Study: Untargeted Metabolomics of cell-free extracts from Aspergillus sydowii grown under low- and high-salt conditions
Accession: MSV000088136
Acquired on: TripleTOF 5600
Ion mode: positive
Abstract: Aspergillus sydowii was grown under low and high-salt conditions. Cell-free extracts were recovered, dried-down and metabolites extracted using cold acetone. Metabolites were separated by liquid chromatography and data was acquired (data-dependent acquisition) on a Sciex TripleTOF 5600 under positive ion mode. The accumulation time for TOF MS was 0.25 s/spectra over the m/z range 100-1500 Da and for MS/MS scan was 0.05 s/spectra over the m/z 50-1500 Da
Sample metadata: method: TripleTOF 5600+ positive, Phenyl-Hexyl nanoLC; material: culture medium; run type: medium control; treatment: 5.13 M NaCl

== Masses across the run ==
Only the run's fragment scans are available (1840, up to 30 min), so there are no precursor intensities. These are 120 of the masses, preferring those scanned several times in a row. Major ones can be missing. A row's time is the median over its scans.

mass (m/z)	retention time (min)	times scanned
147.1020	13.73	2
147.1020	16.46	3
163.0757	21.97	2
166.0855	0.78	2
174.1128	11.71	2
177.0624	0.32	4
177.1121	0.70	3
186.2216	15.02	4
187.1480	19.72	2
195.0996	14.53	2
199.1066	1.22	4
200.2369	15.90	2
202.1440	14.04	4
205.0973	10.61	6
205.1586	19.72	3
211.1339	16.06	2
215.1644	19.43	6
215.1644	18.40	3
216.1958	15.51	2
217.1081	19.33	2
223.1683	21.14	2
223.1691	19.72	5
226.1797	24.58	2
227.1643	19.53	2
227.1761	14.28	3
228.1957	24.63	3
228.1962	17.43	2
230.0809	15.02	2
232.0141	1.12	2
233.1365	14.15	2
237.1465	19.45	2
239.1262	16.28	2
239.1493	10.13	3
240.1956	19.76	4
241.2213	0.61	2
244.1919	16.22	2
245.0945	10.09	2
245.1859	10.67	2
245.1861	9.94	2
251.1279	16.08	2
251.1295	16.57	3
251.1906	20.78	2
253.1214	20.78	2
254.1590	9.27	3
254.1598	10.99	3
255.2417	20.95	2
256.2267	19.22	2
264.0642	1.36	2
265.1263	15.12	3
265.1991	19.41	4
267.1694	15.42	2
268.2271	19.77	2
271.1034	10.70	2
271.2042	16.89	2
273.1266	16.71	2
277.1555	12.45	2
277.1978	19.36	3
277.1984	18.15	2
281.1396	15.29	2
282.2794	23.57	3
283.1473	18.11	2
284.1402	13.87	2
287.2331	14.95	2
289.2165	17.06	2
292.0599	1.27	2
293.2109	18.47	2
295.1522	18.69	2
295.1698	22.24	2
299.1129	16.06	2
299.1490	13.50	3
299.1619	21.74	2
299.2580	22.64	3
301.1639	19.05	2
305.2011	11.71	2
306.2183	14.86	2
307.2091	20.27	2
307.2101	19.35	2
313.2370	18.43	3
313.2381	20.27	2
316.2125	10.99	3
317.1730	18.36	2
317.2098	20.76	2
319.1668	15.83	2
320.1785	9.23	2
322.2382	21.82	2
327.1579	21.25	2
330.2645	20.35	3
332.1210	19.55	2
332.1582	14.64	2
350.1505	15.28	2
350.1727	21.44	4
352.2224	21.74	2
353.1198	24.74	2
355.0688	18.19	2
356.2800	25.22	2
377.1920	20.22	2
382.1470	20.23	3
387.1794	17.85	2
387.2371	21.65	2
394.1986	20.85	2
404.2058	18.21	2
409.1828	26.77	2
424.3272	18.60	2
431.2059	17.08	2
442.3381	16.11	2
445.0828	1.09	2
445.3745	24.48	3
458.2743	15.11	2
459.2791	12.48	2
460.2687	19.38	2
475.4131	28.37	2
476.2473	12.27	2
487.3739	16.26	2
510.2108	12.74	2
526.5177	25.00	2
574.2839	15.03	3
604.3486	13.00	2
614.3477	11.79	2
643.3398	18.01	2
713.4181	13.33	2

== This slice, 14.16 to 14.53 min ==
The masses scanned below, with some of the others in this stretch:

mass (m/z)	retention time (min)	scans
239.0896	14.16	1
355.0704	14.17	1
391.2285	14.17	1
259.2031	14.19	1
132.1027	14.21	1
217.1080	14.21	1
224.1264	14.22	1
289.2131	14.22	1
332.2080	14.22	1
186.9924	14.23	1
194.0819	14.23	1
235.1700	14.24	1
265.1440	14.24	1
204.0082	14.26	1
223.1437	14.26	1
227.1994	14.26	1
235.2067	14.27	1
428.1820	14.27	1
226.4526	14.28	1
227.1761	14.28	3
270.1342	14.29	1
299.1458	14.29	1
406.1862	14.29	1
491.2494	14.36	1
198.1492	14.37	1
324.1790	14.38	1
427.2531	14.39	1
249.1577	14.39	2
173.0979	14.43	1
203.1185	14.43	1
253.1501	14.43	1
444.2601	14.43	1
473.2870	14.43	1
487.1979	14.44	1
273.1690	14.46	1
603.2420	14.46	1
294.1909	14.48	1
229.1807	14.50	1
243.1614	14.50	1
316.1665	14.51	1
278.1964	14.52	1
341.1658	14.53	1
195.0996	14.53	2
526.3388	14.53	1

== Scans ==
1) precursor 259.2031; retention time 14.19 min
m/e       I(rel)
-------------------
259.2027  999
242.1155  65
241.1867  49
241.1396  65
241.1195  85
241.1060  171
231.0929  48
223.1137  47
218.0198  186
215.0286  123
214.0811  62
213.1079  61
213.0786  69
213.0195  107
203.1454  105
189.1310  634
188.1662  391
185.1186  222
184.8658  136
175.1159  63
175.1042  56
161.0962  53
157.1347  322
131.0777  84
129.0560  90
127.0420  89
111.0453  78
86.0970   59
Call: Ion formula C13H27N2O3+; adduct and structure open. This scan alone may not settle the call.

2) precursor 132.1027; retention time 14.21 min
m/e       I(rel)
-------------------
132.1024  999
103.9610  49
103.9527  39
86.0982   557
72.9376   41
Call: Ion formula probably C6H14NO2+. Possibly formed in the source.

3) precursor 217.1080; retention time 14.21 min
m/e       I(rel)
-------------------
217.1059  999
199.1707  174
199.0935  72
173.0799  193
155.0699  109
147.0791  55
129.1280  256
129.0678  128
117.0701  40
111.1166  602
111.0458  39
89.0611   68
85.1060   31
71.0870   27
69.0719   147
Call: Ranked ion formulas (unconfirmed): C10H17O5+ 0.82. The first would be C10H16O5 as [M+H]+. Under C10H17O5+: fragment formulas: 173.0799 C8H13O4+, 155.0699 C8H11O3+, 129.1280 C8H17O+, 117.0701 C9H9+, 111.1166 C8H15+, 111.0458 C6H7O2+, 89.0611 C4H9O2+, 71.0870 C5H11+. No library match.

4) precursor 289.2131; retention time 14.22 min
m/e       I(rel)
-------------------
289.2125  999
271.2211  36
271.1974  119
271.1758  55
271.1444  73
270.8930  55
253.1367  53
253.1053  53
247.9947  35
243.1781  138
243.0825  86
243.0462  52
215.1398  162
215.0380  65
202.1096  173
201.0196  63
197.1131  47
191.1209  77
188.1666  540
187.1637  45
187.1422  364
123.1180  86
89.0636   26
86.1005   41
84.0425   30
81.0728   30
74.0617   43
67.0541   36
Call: Ion formula C14H29N2O4+; adduct and structure open. This scan alone may not settle the call.

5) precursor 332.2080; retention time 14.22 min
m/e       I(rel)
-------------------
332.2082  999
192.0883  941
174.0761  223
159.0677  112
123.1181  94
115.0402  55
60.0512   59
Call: Ranked ion formulas (unconfirmed): C16H30NO6+ 0.56. Under C16H30NO6+: assigned product ions: 192.0883 C7H14NO5+, 174.0761 C7H12NO4+, 123.1181 C9H15+, 115.0402 C5H7O3+. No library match.

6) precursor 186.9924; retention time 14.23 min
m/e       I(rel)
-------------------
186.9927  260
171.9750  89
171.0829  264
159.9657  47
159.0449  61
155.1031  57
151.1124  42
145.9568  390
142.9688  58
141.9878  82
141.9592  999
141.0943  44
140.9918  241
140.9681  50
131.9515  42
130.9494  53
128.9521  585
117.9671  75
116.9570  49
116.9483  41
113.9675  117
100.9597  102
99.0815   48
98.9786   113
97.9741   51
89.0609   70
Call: Reads as inorganic or metal-containing ion.

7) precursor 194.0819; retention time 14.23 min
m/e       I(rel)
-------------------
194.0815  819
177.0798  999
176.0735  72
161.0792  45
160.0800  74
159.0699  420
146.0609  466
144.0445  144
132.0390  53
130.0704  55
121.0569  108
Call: Ion formula probably C10H12NO3+. This scan alone may not settle the call.
Peak formulas, by exact mass:
  144.0445 C9H6NO+
  146.0609 C9H8NO+ loss of CH4O2
  194.0815 C10H12NO3+ precursor

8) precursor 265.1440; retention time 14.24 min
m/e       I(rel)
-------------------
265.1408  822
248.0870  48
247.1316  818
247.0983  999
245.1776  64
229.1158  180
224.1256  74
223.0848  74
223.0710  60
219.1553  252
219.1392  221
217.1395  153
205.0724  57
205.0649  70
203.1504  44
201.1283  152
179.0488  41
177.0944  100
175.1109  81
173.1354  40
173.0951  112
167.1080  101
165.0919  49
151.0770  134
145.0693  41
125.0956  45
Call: Likely formula C15H20O4 ([M+H]+, ion C15H21O4+).

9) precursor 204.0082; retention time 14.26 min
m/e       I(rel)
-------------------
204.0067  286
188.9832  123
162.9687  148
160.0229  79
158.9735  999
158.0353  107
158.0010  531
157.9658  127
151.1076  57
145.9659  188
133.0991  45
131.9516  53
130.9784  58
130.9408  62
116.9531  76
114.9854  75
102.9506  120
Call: Reads as inorganic or metal-containing ion.

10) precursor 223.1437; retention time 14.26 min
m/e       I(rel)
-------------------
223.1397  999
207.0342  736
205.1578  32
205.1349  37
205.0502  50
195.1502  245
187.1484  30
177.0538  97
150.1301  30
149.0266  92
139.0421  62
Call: Reads as siloxane background ion.

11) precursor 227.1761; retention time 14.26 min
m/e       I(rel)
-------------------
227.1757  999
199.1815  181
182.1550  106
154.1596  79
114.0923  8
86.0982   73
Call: Likely formula C12H22N2O2 ([M+H]+, ion C12H23N2O2+).
Peak formulas, by exact mass:
  86.0982 C5H12N+
  114.0923 C6H12NO+
  154.1596 C10H20N+ loss of C2H3NO2
  182.1550 C11H20NO+ loss of CH3NO
  199.1815 C11H23N2O+ loss of CO
  227.1757 C12H23N2O2+ precursor
Candidates for C12H22N2O2 [M+H]+, with the chance of each:
  Cyclo(L-leucyl-leucyl), CC(C)CC1NC(=O)C(CC(C)C)NC1=O 0.28
  Cyclo-(Leu-Ile), CCC(C)C1N=C(O)C(CC(C)C)N=C1O 0.14
  cyclo(L-isoleucyl-isoleucyl), CCC(C)C1NC(=O)C(C(C)CC)NC1=O 0.07
  not listed 0.51

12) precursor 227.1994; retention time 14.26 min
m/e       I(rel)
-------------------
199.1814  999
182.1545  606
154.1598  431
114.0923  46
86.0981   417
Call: Low-mass fragments fit 154.1598 C10H20N+. Formula: undetermined. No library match.

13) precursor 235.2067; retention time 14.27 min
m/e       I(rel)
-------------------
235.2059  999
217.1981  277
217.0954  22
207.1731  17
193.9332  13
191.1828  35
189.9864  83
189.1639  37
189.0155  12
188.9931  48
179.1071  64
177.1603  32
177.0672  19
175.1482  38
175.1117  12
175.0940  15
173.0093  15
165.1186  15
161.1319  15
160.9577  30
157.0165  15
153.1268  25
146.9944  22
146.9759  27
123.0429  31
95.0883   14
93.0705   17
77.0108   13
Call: Losses from the precursor: C2H6O to 189.1639. Low-mass fragments fit 93.0705 C7H9+. Formula: undetermined. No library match.

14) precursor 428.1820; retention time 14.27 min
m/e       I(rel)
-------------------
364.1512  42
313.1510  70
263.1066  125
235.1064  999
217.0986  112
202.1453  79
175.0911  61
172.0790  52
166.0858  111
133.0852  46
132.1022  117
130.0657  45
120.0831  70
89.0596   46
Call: [M+H]+ of C22H25N3O6; probably Asp-Phe-Phe, NC(CC(=O)O)C(=O)NC(Cc1ccccc1)C(=O)NC(Cc1ccccc1)C(=O)O or a near isomer.
Peak formulas, by exact mass:
  130.0657 C9H8N+
  132.1022 C6H14NO2+
  166.0858 C9H12NO2+
  202.1453 C10H20NO3+
  217.0986 C12H13N2O2+
  235.1064 C12H15N2O3+
  263.1066 C18H15O2+
  364.1512 C17H22N3O6+ loss of C5H4

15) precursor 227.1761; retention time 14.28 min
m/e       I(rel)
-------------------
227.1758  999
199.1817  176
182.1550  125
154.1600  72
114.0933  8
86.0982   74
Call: Likely formula C12H22N2O2 ([M+H]+, ion C12H23N2O2+).
Peak formulas, by exact mass:
  86.0982 C5H12N+
  154.1600 C10H20N+ loss of C2H3NO2
  182.1550 C11H20NO+ loss of CH3NO
  199.1817 C11H23N2O+ loss of CO
  227.1758 C12H23N2O2+ precursor
Candidates for C12H22N2O2 [M+H]+, with the chance of each:
  Cyclo(L-leucyl-leucyl), CC(C)CC1NC(=O)C(CC(C)C)NC1=O 0.28
  Cyclo-(Leu-Ile), CCC(C)C1N=C(O)C(CC(C)C)N=C1O 0.14
  cyclo(L-isoleucyl-isoleucyl), CCC(C)C1NC(=O)C(C(C)CC)NC1=O 0.07
  not listed 0.51

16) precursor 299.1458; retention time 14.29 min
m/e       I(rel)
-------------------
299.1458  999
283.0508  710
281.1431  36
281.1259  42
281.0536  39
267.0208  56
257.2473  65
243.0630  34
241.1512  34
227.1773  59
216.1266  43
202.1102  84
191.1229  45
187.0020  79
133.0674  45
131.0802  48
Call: Ion formula probably C13H24NaO6+. This ion alone may not settle the call.

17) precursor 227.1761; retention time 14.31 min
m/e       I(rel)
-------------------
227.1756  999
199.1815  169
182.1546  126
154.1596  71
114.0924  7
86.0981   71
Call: Likely formula C12H22N2O2 ([M+H]+, ion C12H23N2O2+).
Peak formulas, by exact mass:
  86.0981 C5H12N+
  114.0924 C6H12NO+
  154.1596 C10H20N+ loss of C2H3NO2
  182.1546 C11H20NO+ loss of CH3NO
  199.1815 C11H23N2O+ loss of CO
  227.1756 C12H23N2O2+ precursor
Candidates for C12H22N2O2 [M+H]+, with the chance of each:
  Cyclo(L-leucyl-leucyl), CC(C)CC1NC(=O)C(CC(C)C)NC1=O 0.28
  Cyclo-(Leu-Ile), CCC(C)C1N=C(O)C(CC(C)C)N=C1O 0.14
  cyclo(L-isoleucyl-isoleucyl), CCC(C)C1NC(=O)C(C(C)CC)NC1=O 0.07
  not listed 0.51

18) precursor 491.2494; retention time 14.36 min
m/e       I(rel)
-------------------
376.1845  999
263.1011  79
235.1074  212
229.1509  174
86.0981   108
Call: Likely formula C24H34N4O7 ([M+H]+, ion C24H35N4O7+).
Peak formulas, by exact mass:
  86.0981 C5H12N+
  235.1074 C12H15N2O3+
  376.1845 C19H26N3O5+
Candidates for C24H34N4O7 [M+H]+, with the chance of each:
  CC(C)CC(NC(=O)C(Cc1ccccc1)NC(=O)C(N)CC(=O)O)C(=O)N1CCCC1C(=O)O (in silico) 0.07
  CCC(C)C(NC(=O)C(Cc1ccccc1)NC(=O)C(N)CC(=O)O)C(=O)N1CCCC1C(=O)O (in silico) 0.06
  not listed 0.87

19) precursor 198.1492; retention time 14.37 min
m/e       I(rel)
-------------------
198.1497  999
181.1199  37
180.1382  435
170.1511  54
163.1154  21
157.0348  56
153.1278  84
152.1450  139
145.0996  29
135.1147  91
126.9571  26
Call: Ion formula C11H20NO2+; adduct and structure open. This scan alone may not settle the call.
Peak formulas, by exact mass:
  152.1450 C10H18N+ loss of CH2O2
  153.1278 C10H17O+ loss of CH3NO
  180.1382 C11H18NO+ loss of H2O
  198.1497 C11H20NO2+ precursor
Candidates for C11H19NO2 [M+H]+, with the chance of each:
  azacyclododecane-2,12-dione, O=C1CCCCCCCCCC(=O)N1 0.10
  not listed 0.90

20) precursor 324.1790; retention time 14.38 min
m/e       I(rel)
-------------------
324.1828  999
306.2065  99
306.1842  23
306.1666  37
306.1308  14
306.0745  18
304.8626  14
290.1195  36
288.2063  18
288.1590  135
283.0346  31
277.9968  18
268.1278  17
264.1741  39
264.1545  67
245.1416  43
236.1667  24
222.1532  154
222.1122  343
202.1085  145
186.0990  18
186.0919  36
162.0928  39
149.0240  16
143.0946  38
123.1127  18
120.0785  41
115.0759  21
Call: Losses from the precursor: H2O to 306.1666, 2 H2O to 288.1590. Formula: undetermined. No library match.

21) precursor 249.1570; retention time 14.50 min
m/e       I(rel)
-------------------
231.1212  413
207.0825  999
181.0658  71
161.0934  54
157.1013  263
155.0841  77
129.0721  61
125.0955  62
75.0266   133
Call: Ion formula probably C12H22N2NaO2+. This ion alone may not settle the call.

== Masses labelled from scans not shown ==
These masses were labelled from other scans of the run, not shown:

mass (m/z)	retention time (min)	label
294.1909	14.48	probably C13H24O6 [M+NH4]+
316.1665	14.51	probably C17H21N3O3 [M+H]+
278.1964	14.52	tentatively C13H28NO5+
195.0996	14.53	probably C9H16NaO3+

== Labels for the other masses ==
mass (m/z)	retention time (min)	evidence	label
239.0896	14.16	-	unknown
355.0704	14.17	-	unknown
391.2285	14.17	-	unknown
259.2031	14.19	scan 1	probably C13H27N2O3+
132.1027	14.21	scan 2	tentatively C6H14NO2+
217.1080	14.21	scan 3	unknown
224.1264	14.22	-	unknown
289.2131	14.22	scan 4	probably C14H29N2O4+
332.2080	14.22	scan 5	unknown
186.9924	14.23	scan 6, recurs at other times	probably an inorganic or metal-containing ion (perhaps background, or a peak's tail)
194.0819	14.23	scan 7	tentatively C10H12NO3+
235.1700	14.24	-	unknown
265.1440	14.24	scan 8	probably C15H20O4 [M+H]+
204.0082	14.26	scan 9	probably an inorganic or metal-containing ion
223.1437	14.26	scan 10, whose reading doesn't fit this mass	unknown
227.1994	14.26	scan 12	unknown
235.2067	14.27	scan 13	unknown
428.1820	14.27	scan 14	likely Asp-Phe-Phe or an isomer, C22H25N3O6 [M+H]+
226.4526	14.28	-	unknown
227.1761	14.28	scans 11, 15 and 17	probably C12H22N2O2 [M+H]+
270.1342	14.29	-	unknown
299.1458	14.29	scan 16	tentatively C13H24NaO6+
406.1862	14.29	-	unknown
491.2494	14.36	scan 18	probably C24H34N4O7 [M+H]+
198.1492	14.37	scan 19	probably C11H20NO2+
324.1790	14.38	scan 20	unknown
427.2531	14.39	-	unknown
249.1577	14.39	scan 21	tentatively C12H22N2NaO2+
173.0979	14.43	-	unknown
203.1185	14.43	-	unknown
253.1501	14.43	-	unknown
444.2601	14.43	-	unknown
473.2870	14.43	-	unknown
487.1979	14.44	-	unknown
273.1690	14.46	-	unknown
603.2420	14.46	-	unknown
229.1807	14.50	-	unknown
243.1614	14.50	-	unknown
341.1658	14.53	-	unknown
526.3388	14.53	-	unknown